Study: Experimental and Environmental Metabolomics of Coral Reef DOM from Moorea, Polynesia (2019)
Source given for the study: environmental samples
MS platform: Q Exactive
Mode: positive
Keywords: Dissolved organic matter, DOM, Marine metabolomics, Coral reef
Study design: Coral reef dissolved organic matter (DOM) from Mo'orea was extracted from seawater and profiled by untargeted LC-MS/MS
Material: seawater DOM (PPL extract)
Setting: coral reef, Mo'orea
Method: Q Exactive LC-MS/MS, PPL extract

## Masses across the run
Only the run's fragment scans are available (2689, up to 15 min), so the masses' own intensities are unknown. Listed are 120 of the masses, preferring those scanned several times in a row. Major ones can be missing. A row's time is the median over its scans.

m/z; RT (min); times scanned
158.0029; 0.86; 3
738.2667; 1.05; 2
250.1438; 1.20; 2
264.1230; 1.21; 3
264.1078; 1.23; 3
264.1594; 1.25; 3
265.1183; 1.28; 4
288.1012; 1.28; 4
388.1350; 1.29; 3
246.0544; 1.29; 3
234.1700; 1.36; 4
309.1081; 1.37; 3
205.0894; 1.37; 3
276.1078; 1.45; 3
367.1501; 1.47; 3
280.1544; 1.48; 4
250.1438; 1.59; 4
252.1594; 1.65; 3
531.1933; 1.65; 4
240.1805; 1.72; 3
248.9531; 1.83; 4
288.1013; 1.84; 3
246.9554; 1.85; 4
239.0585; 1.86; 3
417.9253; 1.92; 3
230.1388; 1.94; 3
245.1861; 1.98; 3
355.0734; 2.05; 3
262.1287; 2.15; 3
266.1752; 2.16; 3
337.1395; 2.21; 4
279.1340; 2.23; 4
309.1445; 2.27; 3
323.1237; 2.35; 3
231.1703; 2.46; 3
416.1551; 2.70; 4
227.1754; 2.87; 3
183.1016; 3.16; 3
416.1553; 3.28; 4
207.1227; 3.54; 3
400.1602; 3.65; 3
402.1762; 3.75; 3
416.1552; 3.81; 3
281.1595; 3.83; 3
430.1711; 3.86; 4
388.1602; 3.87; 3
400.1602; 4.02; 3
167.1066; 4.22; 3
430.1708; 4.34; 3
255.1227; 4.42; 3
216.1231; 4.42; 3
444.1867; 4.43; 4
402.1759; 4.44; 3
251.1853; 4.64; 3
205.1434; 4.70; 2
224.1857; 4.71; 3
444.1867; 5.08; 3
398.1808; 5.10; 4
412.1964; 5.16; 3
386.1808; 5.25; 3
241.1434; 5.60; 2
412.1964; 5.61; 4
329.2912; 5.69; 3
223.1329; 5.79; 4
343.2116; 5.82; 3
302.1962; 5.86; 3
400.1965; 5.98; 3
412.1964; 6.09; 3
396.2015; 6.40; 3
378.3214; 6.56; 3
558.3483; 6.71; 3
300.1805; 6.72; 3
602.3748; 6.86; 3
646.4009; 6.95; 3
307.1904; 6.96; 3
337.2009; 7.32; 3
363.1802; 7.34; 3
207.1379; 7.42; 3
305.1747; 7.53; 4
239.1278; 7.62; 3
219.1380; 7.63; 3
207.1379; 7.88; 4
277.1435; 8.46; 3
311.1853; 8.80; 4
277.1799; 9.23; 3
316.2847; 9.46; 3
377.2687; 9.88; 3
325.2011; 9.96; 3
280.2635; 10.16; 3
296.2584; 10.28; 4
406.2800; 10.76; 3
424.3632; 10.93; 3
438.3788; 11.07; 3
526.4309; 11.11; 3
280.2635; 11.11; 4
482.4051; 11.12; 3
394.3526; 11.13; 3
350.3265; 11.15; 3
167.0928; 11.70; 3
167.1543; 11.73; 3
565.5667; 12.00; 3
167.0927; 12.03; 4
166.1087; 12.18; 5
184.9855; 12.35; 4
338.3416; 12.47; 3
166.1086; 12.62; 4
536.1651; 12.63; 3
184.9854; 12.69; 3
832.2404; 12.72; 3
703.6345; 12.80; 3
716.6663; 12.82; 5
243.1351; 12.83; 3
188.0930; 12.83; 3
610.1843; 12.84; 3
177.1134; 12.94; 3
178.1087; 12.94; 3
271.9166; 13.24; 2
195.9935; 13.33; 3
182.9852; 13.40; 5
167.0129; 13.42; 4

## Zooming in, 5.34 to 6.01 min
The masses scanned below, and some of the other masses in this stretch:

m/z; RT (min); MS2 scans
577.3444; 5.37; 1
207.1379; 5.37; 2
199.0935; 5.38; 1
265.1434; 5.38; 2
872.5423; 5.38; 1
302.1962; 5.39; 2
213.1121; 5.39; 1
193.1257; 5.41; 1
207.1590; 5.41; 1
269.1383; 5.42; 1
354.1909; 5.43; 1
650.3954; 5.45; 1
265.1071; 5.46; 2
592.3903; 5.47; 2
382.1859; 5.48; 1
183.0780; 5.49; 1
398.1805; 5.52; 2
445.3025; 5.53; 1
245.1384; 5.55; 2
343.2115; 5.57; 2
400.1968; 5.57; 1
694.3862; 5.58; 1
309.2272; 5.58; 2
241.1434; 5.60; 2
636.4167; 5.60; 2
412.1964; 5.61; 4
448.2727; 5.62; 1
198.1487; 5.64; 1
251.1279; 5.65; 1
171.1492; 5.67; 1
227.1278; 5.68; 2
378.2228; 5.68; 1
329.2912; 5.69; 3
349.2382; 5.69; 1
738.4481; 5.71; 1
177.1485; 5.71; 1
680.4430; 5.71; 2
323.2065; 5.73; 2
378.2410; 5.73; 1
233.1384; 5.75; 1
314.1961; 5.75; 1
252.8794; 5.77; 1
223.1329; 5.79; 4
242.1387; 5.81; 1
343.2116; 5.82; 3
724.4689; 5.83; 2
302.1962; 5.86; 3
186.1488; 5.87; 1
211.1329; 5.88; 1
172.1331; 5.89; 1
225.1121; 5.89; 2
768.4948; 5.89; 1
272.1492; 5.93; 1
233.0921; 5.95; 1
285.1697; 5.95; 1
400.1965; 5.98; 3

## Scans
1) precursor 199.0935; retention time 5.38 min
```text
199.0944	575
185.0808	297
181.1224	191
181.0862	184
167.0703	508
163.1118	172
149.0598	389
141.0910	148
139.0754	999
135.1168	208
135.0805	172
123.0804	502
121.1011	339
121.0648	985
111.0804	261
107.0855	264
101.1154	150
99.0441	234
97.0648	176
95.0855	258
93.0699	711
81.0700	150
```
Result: Ion formula probably C8H16NaO4+. Estimated probability 0.75.
Peaks: 81.0700 C6H9+; 93.0699 C7H9+; 95.0855 C7H11+; 97.0648 C6H9O+; 99.0441 C5H7O2+; 107.0855 C8H11+; 111.0804 C7H11O+; 121.0648 C8H9O+; 123.0804 C8H11O+; 139.0754 C8H11O2+; 141.0910 C8H13O2+; 199.0944 C8H16NaO4+ (precursor)

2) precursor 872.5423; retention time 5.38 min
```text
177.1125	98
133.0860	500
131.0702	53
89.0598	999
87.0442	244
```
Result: Likely OCCOCCOCCOCCOCCOCCOCCOCCOCCOCCOCCOCCOCCOCCOCCOCCOCCOCCOCCO (C38H78O20, [M+NH4]+). Estimated probability 0.73. Likely class: Organooxygen compounds.
Structure candidates for C38H78O20 [M+NH4]+, most likely first: OCCOCCOCCOCCOCCOCCOCCOCCOCCOCCOCCOCCOCCOCCOCCOCCOCCOCCOCCO, p=0.73; none of these, p=0.27
Peaks: 87.0442 C4H7O2+; 89.0598 C4H9O2+; 131.0702 C6H11O3+; 133.0860 C6H13O3+; 177.1125 C8H17O4+

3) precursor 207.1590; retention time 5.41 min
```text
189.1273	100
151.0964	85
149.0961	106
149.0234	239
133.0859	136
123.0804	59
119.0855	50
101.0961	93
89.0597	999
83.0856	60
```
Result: [M+H]+ of C10H22O4; a weak lead is Triethylene glycol monobutyl ether, CCCCOCCOCCOCCO or something close to it. Estimated probability 0.62. Likely class: Organooxygen compounds.
Peaks: 83.0856 C6H11+; 89.0597 C4H9O2+; 101.0961 C6H13O+; 119.0855 C9H11+; 123.0804 C8H11O+; 133.0859 C6H13O3+ (C4H10O lost); 151.0964 C6H15O4+ (C4H8 lost)

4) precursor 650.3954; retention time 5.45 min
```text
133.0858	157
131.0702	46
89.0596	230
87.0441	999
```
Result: Likely CC(=O)OCCOCCOCCOCCOCCOCCOCCOCCOCCOCCOCCOCCOCCO (C28H56O15, [M+NH4]+). Estimated probability 0.75. Likely class: Carboxylic acids and derivatives.
Structure candidates for C28H56O15 [M+NH4]+, most likely first: CC(=O)OCCOCCOCCOCCOCCOCCOCCOCCOCCOCCOCCOCCOCCO, p=0.75; none of these, p=0.25
Peaks: 87.0441 C4H7O2+; 89.0596 C4H9O2+; 131.0702 C6H11O3+; 133.0858 C6H13O3+

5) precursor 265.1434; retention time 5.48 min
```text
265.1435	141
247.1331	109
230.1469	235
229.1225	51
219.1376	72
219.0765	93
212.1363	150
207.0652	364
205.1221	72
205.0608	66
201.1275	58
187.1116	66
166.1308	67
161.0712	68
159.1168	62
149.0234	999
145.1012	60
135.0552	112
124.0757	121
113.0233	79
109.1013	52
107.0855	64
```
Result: Ion formula C15H21O4+; adduct and structure open. This scan alone may not settle the call. Estimated probability 0.90.
Peaks: 107.0855 C8H11+; 109.1013 C8H13+; 113.0233 C5H5O3+; 145.1012 C11H13+; 149.0234 C8H5O3+; 159.1168 C12H15+; 187.1116 C13H15O+ (C2H6O3 lost); 201.1275 C14H17O+ (CH2O2 + H2O lost); 205.1221 C13H17O2+ (C2H4O2 lost); 207.0652 C11H11O4+ (C4H10 lost); 219.1376 C14H19O2+ (CH2O2 lost); 229.1225 C15H17O2+ (2 H2O lost); 247.1331 C15H19O3+ (H2O lost); 265.1435 C15H21O4+ (precursor)

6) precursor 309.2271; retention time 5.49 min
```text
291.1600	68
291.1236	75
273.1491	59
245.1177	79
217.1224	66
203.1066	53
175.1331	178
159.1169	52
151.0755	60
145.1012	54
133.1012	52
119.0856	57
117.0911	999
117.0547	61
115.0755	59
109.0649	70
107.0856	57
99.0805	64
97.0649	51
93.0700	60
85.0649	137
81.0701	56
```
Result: Ion formula probably C15H33O6+. Estimated probability 0.68.
Structure candidates for C15H32O6 [M+H]+, most likely first: PPG (5), CC(O)COC(C)COC(C)COC(C)COC(C)CO, p=0.18; 2-[2-(2-hydroxypropoxy)propoxy]-7-methyloctane-1,5,7-triol, CC(O)COC(C)COC(CO)CCC(O)CC(C)(C)O, p=0.05; CC(O)COC(C)COCC(C)OCC(C)OCC(C)O, p=0.04; none of these, p=0.73
Peaks: 81.0701 C6H9+; 85.0649 C5H9O+; 93.0700 C7H9+; 97.0649 C6H9O+; 99.0805 C6H11O+; 107.0856 C8H11+; 109.0649 C7H9O+; 115.0755 C6H11O2+; 117.0547 C5H9O3+; 117.0911 C6H13O2+; 119.0856 C9H11+; 133.1012 C10H13+; 145.1012 C11H13+; 151.0755 C9H11O2+; 159.1169 C12H15+; 175.1331 C9H19O3+

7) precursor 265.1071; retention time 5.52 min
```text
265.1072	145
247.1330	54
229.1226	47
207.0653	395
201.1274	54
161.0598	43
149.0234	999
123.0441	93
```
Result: Ion C14H17O5+, likely [M+H]+ of C14H16O5; structure open. Estimated probability 0.87.
Peaks: 123.0441 C7H7O2+; 149.0234 C8H5O3+; 161.0598 C10H9O2+; 207.0653 C11H11O4+ (C3H6O lost); 265.1072 C14H17O5+ (precursor)

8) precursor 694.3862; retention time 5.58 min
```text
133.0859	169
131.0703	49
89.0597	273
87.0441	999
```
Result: Tentatively COC(=O)COCCOCCOCCOCCOCCOCCOCCOCCOCCOCCOCCOCCOCC(=O)O (C29H56O17, [M+NH4]+). Estimated probability 0.57. Likely class: Carboxylic acids and derivatives. This scan alone may not settle the call.
Structure candidates for C29H56O17 [M+NH4]+, most likely first: COC(=O)COCCOCCOCCOCCOCCOCCOCCOCCOCCOCCOCCOCCOCC(=O)O, p=0.57; none of these, p=0.43
Peaks: 87.0441 C4H7O2+; 89.0597 C4H9O2+; 131.0703 C6H11O3+; 133.0859 C6H13O3+

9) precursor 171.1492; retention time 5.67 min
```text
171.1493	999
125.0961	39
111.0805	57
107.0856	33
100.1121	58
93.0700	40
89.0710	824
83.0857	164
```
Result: Ion C9H19N2O+, likely [M+H]+ of C9H18N2O; structure open. Estimated probability 0.88.
Structure candidates for C9H18N2O [M+H]+, most likely first: 3-Cyclohexyl-1,1-dimethylurea, CN(C)C(=O)NC1CCCCC1, p=0.24; 1-Cyclohexyl-3-ethylurea, CCNC(=O)NC1CCCCC1, p=0.05; none of these, p=0.71
Peaks: 83.0857 C6H11+ (C3H8N2O lost); 89.0710 C3H9N2O+ (C6H10 lost); 93.0700 C7H9+; 100.1121 C6H14N+ (C3H5NO lost); 107.0856 C8H11+; 111.0805 C7H11O+ (C2H8N2 lost); 125.0961 C8H13O+ (CH6N2 lost); 171.1493 C9H19N2O+ (precursor)

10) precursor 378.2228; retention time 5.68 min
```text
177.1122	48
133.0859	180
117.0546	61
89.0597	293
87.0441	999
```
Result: By mass alone: 133.0859 C6H13O3+, 117.0546 C5H9O3+, 89.0597 C4H9O2+, 87.0441 C4H7O2+. Often a marker: 133.0859 (polyethylene glycol unit), 89.0597 (polyethylene glycol unit); isomers are possible. Ranked ion formulas (unconfirmed): C16H32N3O7+, score 0.22.

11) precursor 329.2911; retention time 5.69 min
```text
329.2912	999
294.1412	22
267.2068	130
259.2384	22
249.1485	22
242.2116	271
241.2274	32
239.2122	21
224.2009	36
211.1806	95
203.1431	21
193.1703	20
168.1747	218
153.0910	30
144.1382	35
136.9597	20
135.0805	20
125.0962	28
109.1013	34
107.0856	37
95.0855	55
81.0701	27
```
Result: By mass alone: 168.1747 C11H22N+, 144.1382 C8H18NO+, 125.0962 C8H13O+, 109.1013 C8H13+, 107.0856 C8H11+, 95.0855 C7H11+, 81.0701 C6H9+. Ranked ion formulas (unconfirmed): C17H37N4O2+, score 0.22.

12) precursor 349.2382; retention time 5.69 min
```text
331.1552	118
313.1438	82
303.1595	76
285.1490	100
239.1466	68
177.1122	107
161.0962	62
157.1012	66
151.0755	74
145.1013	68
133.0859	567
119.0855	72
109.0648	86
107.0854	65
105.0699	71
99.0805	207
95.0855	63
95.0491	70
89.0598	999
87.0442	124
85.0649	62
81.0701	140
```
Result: Ion formula probably C21H33O4+. Estimated probability 0.72.
Peaks: 81.0701 C6H9+; 85.0649 C5H9O+; 87.0442 C4H7O2+; 95.0491 C6H7O+; 95.0855 C7H11+; 99.0805 C6H11O+; 105.0699 C8H9+; 107.0854 C8H11+; 109.0648 C7H9O+; 119.0855 C9H11+; 145.1013 C11H13+; 151.0755 C9H11O2+; 157.1012 C12H13+; 161.0962 C11H13O+

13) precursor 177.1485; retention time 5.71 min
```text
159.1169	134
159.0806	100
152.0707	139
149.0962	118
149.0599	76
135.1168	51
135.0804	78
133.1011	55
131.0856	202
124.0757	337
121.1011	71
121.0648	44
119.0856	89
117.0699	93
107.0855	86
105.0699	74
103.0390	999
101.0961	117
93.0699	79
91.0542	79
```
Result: By mass alone: 101.0961 C6H13O+.

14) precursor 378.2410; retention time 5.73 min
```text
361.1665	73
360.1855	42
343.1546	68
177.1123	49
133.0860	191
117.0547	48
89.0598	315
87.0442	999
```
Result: By mass alone: 133.0860 C6H13O3+, 89.0598 C4H9O2+, 87.0442 C4H7O2+. Often a marker: 133.0860 (polyethylene glycol unit), 89.0598 (polyethylene glycol unit); isomers are possible. Ranked ion formulas (unconfirmed): C18H37NO5P+, score 0.08.

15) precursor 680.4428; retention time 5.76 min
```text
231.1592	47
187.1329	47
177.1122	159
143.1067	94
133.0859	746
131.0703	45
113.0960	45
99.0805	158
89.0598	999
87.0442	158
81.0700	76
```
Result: [M+NH4]+ of C30H62O15; a weak lead is OCCOCCOCCOCCOCCOCCOCCCCOCCOCCOCCOCCOCCOCCOCCO or something close to it. Estimated probability 0.52. Likely class: Organooxygen compounds.
Peaks: 81.0700 C6H9+; 87.0442 C4H7O2+; 89.0598 C4H9O2+; 99.0805 C6H11O+; 113.0960 C7H13O+; 131.0703 C6H11O3+; 133.0859 C6H13O3+; 143.1067 C8H15O2+; 177.1122 C8H17O4+; 187.1329 C10H19O3+; 231.1592 C12H23O4+

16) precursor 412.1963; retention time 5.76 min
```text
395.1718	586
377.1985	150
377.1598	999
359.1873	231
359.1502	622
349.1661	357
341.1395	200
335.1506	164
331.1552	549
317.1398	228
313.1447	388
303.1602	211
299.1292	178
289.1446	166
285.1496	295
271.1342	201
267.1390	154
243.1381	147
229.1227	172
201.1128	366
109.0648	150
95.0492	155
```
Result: Ion C20H30NO8+, likely [M+NH4]+ of C20H26O8; structure open. Estimated probability 0.97.
Peaks: 95.0492 C6H7O+; 109.0648 C7H9O+; 201.1128 C10H17O4+; 229.1227 C15H17O2+; 243.1381 C16H19O2+; 267.1390 C18H19O2+; 285.1496 C18H21O3+; 303.1602 C18H23O4+; 341.1395 C20H21O5+; 377.1598 C20H25O7+ (H2O + NH3 lost)

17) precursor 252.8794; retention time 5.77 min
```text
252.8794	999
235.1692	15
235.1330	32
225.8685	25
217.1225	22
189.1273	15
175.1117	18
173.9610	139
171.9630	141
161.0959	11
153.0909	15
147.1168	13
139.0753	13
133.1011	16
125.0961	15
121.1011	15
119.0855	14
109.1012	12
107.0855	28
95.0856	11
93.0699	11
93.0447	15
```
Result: Reads as inorganic or metal-containing ion. This scan alone may not settle the call. Estimated probability 0.78.

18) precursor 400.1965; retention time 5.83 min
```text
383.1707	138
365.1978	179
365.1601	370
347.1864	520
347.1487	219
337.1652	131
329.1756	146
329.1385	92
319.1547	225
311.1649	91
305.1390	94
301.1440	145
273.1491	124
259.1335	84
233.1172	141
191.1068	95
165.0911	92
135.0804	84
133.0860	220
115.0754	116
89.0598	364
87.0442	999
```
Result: Ion C19H30NO8+, likely [M+NH4]+ of C19H26O8; structure open. Estimated probability 0.97.
Peaks: 87.0442 C4H7O2+; 89.0598 C4H9O2+; 115.0754 C6H11O2+; 133.0860 C6H13O3+; 135.0804 C9H11O+; 165.0911 C10H13O2+; 191.1068 C12H15O2+; 233.1172 C14H17O3+; 259.1335 C16H19O3+; 273.1491 C17H21O3+; 301.1440 C18H21O4+; 305.1390 C17H21O5+; 319.1547 C18H23O5+; 329.1385 C19H21O5+; 337.1652 C18H25O6+ (CH5NO2 lost); 347.1487 C19H23O6+ (2 H2O + NH3 lost); 365.1601 C19H25O7+ (H2O + NH3 lost); 383.1707 C19H27O8+ (NH3 lost)

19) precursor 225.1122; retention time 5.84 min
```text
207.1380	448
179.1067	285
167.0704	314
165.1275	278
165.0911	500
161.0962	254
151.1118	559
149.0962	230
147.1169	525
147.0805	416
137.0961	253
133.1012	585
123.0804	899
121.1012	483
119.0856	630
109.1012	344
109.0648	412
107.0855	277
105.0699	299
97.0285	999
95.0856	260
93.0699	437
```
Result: Ion formula C12H17O4+; adduct and structure open. Estimated probability 0.99.
Peaks: 93.0699 C7H9+; 95.0856 C7H11+; 97.0285 C5H5O2+; 105.0699 C8H9+; 107.0855 C8H11+; 109.0648 C7H9O+; 109.1012 C8H13+; 119.0856 C9H11+; 123.0804 C8H11O+; 133.1012 C10H13+ (C2H4O4 lost); 137.0961 C9H13O+ (C3H4O3 lost); 147.0805 C10H11O+ (C2H6O3 lost); 147.1169 C11H15+ (CH2O4 lost); 149.0962 C10H13O+ (C2H4O3 lost); 151.1118 C10H15O+ (C2H2O3 lost); 161.0962 C11H13O+ (CH2O2 + H2O lost); 165.0911 C10H13O2+ (C2H4O2 lost); 167.0704 C9H11O3+ (C3H6O lost); 179.1067 C11H15O2+ (CH2O2 lost)

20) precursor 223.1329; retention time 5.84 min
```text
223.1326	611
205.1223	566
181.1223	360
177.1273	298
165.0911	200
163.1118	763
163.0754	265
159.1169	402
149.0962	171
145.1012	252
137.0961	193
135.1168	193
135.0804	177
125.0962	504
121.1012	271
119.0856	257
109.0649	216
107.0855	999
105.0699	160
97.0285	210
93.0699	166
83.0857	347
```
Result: Level 3: related to the [M+H-H2O]+ ion of 2-(6-hydroxy-6-methyloctyl)-2H-furan-5-one, CCC(C)(O)CCCCCC1C=CC(=O)O1, with +O -H2 (+13.9793 Da). 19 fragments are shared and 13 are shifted. Ion formula C13H19O3+. The scaffold is a hypothesis.
Peaks: 83.0857 C6H11+; 93.0699 C7H9+; 97.0285 C5H5O2+; 105.0699 C8H9+; 107.0855 C8H11+; 109.0649 C7H9O+; 119.0856 C9H11+; 125.0962 C8H13O+ (C5H6O2 lost); 135.0804 C9H11O+ (C4H8O2 lost); 135.1168 C10H15+ (C3H4O3 lost); 137.0961 C9H13O+ (C4H6O2 lost); 145.1012 C11H13+ (C2H6O3 lost); 149.0962 C10H13O+ (C3H6O2 lost); 163.0754 C10H11O2+ (C3H8O lost); 163.1118 C11H15O+ (C2H4O2 lost); 177.1273 C12H17O+ (CH2O2 lost); 205.1223 C13H17O2+ (H2O lost); 223.1326 C13H19O3+ (precursor)

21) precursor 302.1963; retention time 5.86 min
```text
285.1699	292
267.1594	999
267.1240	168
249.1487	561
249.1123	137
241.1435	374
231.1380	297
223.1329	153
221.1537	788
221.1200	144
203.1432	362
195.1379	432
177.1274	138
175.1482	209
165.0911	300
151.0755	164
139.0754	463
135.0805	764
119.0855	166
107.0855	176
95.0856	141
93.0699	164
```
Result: Ion formula C15H28NO5+; adduct and structure open. Estimated probability 1.00.
Peaks: 93.0699 C7H9+; 95.0856 C7H11+; 107.0855 C8H11+; 119.0855 C9H11+; 135.0805 C9H11O+; 139.0754 C8H11O2+; 151.0755 C9H11O2+; 165.0911 C10H13O2+; 175.1482 C13H19+; 177.1274 C12H17O+; 195.1379 C12H19O2+; 203.1432 C14H19O+; 221.1537 C14H21O2+; 223.1329 C13H19O3+; 231.1380 C15H19O2+; 241.1435 C13H21O4+ (C2H7NO lost); 249.1487 C15H21O3+ (2 H2O + NH3 lost); 267.1594 C15H23O4+ (H2O + NH3 lost); 285.1699 C15H25O5+ (NH3 lost)

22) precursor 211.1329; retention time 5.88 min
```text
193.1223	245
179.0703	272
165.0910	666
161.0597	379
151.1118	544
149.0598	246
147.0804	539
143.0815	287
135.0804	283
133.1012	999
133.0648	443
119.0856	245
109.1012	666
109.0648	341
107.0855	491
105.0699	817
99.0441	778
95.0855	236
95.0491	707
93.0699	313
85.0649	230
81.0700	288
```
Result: Formula only (level 4): ion C12H19O3+; adduct uncertain.
Peaks: 81.0700 C6H9+; 85.0649 C5H9O+; 93.0699 C7H9+; 95.0491 C6H7O+; 95.0855 C7H11+; 99.0441 C5H7O2+; 105.0699 C8H9+; 107.0855 C8H11+; 109.0648 C7H9O+; 109.1012 C8H13+; 119.0856 C9H11+ (C3H8O3 lost); 133.0648 C9H9O+; 133.1012 C10H13+ (C2H6O3 lost); 135.0804 C9H11O+ (C3H8O2 lost); 147.0804 C10H11O+; 149.0598 C9H9O2+; 151.1118 C10H15O+ (C2H4O2 lost); 165.0910 C10H13O2+ (C2H6O lost); 193.1223 C12H17O2+ (H2O lost)

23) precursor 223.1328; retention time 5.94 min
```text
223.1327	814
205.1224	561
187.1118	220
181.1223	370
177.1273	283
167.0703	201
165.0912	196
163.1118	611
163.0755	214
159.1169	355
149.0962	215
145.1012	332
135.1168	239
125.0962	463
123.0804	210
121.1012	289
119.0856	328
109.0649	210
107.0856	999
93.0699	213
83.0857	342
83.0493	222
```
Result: Level 3: related to the [M+H-H2O]+ ion of 2-(6-hydroxy-6-methyloctyl)-2H-furan-5-one, CCC(C)(O)CCCCCC1C=CC(=O)O1, with +O -H2 (+13.9793 Da). 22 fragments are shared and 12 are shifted. That gives C13H19O3+. The link is tentative.
Peaks: 83.0493 C5H7O+; 83.0857 C6H11+; 93.0699 C7H9+; 107.0856 C8H11+; 109.0649 C7H9O+; 119.0856 C9H11+; 123.0804 C8H11O+; 125.0962 C8H13O+ (C5H6O2 lost); 135.1168 C10H15+ (C3H4O3 lost); 145.1012 C11H13+ (C2H6O3 lost); 149.0962 C10H13O+ (C3H6O2 lost); 163.0755 C10H11O2+ (C3H8O lost); 163.1118 C11H15O+ (C2H4O2 lost); 167.0703 C9H11O3+ (C4H8 lost); 177.1273 C12H17O+ (CH2O2 lost); 187.1118 C13H15O+ (2 H2O lost); 205.1224 C13H17O2+ (H2O lost); 223.1327 C13H19O3+ (precursor)

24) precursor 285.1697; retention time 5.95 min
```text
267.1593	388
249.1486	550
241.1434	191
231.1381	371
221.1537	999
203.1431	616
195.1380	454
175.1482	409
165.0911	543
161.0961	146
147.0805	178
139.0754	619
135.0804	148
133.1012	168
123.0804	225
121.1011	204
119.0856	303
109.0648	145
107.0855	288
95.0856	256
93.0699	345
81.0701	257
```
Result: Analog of Verrucarol (CC1=CC2OC3CC(O)C(C)(C2(CO)CC1)C31CO1); mass difference +18.0106, +H2O. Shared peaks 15, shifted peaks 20. Ion formula C15H25O5+. Probably water added: a hydrated form, or a less dehydrated ion of the same compound; the site is not known. The link is tentative.
Peaks: 81.0701 C6H9+; 93.0699 C7H9+; 95.0856 C7H11+; 107.0855 C8H11+; 109.0648 C7H9O+; 119.0856 C9H11+; 123.0804 C8H11O+; 133.1012 C10H13+; 135.0804 C9H11O+; 139.0754 C8H11O2+; 147.0805 C10H11O+; 165.0911 C10H13O2+; 175.1482 C13H19+; 195.1380 C12H19O2+ (C3H6O3 lost); 203.1431 C14H19O+; 221.1537 C14H21O2+ (CH2O2 + H2O lost); 231.1381 C15H19O2+ (3 H2O lost); 249.1486 C15H21O3+ (2 H2O lost); 267.1593 C15H23O4+ (H2O lost)

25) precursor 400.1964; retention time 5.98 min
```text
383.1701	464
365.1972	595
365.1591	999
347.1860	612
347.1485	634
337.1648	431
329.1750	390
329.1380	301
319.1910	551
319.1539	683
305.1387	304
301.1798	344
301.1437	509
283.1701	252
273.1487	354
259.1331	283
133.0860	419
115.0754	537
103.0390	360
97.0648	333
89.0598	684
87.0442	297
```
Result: Ion C19H30NO8+, likely [M+NH4]+ of C19H26O8; structure open. Estimated probability 0.95.
Peaks: 87.0442 C4H7O2+; 89.0598 C4H9O2+; 97.0648 C6H9O+; 103.0390 C4H7O3+; 115.0754 C6H11O2+; 133.0860 C6H13O3+; 259.1331 C16H19O3+; 273.1487 C17H21O3+; 301.1437 C18H21O4+; 305.1387 C17H21O5+; 319.1539 C18H23O5+; 329.1380 C19H21O5+; 337.1648 C18H25O6+ (CH5NO2 lost); 347.1485 C19H23O6+ (2 H2O + NH3 lost); 365.1591 C19H25O7+ (H2O + NH3 lost); 383.1701 C19H27O8+ (NH3 lost)

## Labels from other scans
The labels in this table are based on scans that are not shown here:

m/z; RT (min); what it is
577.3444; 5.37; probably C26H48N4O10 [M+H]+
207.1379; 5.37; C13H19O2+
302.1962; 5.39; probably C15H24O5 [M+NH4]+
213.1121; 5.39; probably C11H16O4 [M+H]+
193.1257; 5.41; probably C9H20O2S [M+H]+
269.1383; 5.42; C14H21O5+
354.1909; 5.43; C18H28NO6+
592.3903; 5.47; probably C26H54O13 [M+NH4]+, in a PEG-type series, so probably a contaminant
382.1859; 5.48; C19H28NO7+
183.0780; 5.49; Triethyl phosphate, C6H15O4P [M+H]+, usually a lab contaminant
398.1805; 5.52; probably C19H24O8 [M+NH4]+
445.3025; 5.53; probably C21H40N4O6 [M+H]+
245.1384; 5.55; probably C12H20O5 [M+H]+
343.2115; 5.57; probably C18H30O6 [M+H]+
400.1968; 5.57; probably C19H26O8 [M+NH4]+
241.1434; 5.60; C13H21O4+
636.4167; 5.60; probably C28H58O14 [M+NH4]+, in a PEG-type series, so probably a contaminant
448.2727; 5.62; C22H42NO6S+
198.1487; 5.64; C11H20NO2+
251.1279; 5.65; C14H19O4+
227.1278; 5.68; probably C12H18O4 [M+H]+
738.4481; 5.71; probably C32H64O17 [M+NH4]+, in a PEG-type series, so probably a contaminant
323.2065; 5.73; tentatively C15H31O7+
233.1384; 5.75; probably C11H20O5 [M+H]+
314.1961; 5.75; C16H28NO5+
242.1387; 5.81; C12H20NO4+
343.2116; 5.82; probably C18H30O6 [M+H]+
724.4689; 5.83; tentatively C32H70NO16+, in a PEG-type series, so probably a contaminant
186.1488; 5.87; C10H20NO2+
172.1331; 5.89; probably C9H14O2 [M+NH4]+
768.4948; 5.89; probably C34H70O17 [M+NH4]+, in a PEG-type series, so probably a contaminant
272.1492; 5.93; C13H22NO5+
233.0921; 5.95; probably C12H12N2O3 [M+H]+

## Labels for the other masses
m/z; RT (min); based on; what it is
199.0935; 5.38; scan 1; tentatively C8H16NaO4+
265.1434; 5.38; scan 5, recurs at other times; probably C15H21O4+ (perhaps background, or a peak's tail)
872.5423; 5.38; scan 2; likely OCCOCCOCCOCCOCCOCCOCCOCCOCCOCCOCCOCCOCCOCCOCCOCCOCCOCCOCCO, C38H78O20 [M+NH4]+, usually a lab contaminant
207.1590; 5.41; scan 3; tentatively Triethylene glycol monobutyl ether or an isomer, C10H22O4 [M+H]+, usually a lab contaminant
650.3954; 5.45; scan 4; likely CC(=O)OCCOCCOCCOCCOCCOCCOCCOCCOCCOCCOCCOCCOCCO, C28H56O15 [M+NH4]+, usually a lab contaminant
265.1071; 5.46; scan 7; probably C14H16O5 [M+H]+
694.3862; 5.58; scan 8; tentatively COC(=O)COCCOCCOCCOCCOCCOCCOCCOCCOCCOCCOCCOCCOCC(=O)O, C29H56O17 [M+NH4]+, usually a lab contaminant
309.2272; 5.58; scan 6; tentatively C15H33O6+
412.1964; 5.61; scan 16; probably C20H26O8 [M+NH4]+
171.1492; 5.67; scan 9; probably C9H18N2O [M+H]+
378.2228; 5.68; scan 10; unknown
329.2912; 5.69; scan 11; unknown
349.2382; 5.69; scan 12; tentatively C21H33O4+
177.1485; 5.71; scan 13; unknown
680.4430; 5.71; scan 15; tentatively OCCOCCOCCOCCOCCOCCOCCCCOCCOCCOCCOCCOCCOCCOCCO or an isomer, C30H62O15 [M+NH4]+, usually a lab contaminant
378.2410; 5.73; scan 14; unknown
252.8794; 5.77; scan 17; probably an inorganic or metal-containing ion
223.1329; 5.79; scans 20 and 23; C13H19O3+
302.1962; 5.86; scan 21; C15H28NO5+
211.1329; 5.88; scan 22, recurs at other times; C12H19O3+ (perhaps background, or a peak's tail)
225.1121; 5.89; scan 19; C12H17O4+
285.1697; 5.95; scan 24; C15H25O5+
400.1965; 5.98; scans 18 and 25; probably C19H26O8 [M+NH4]+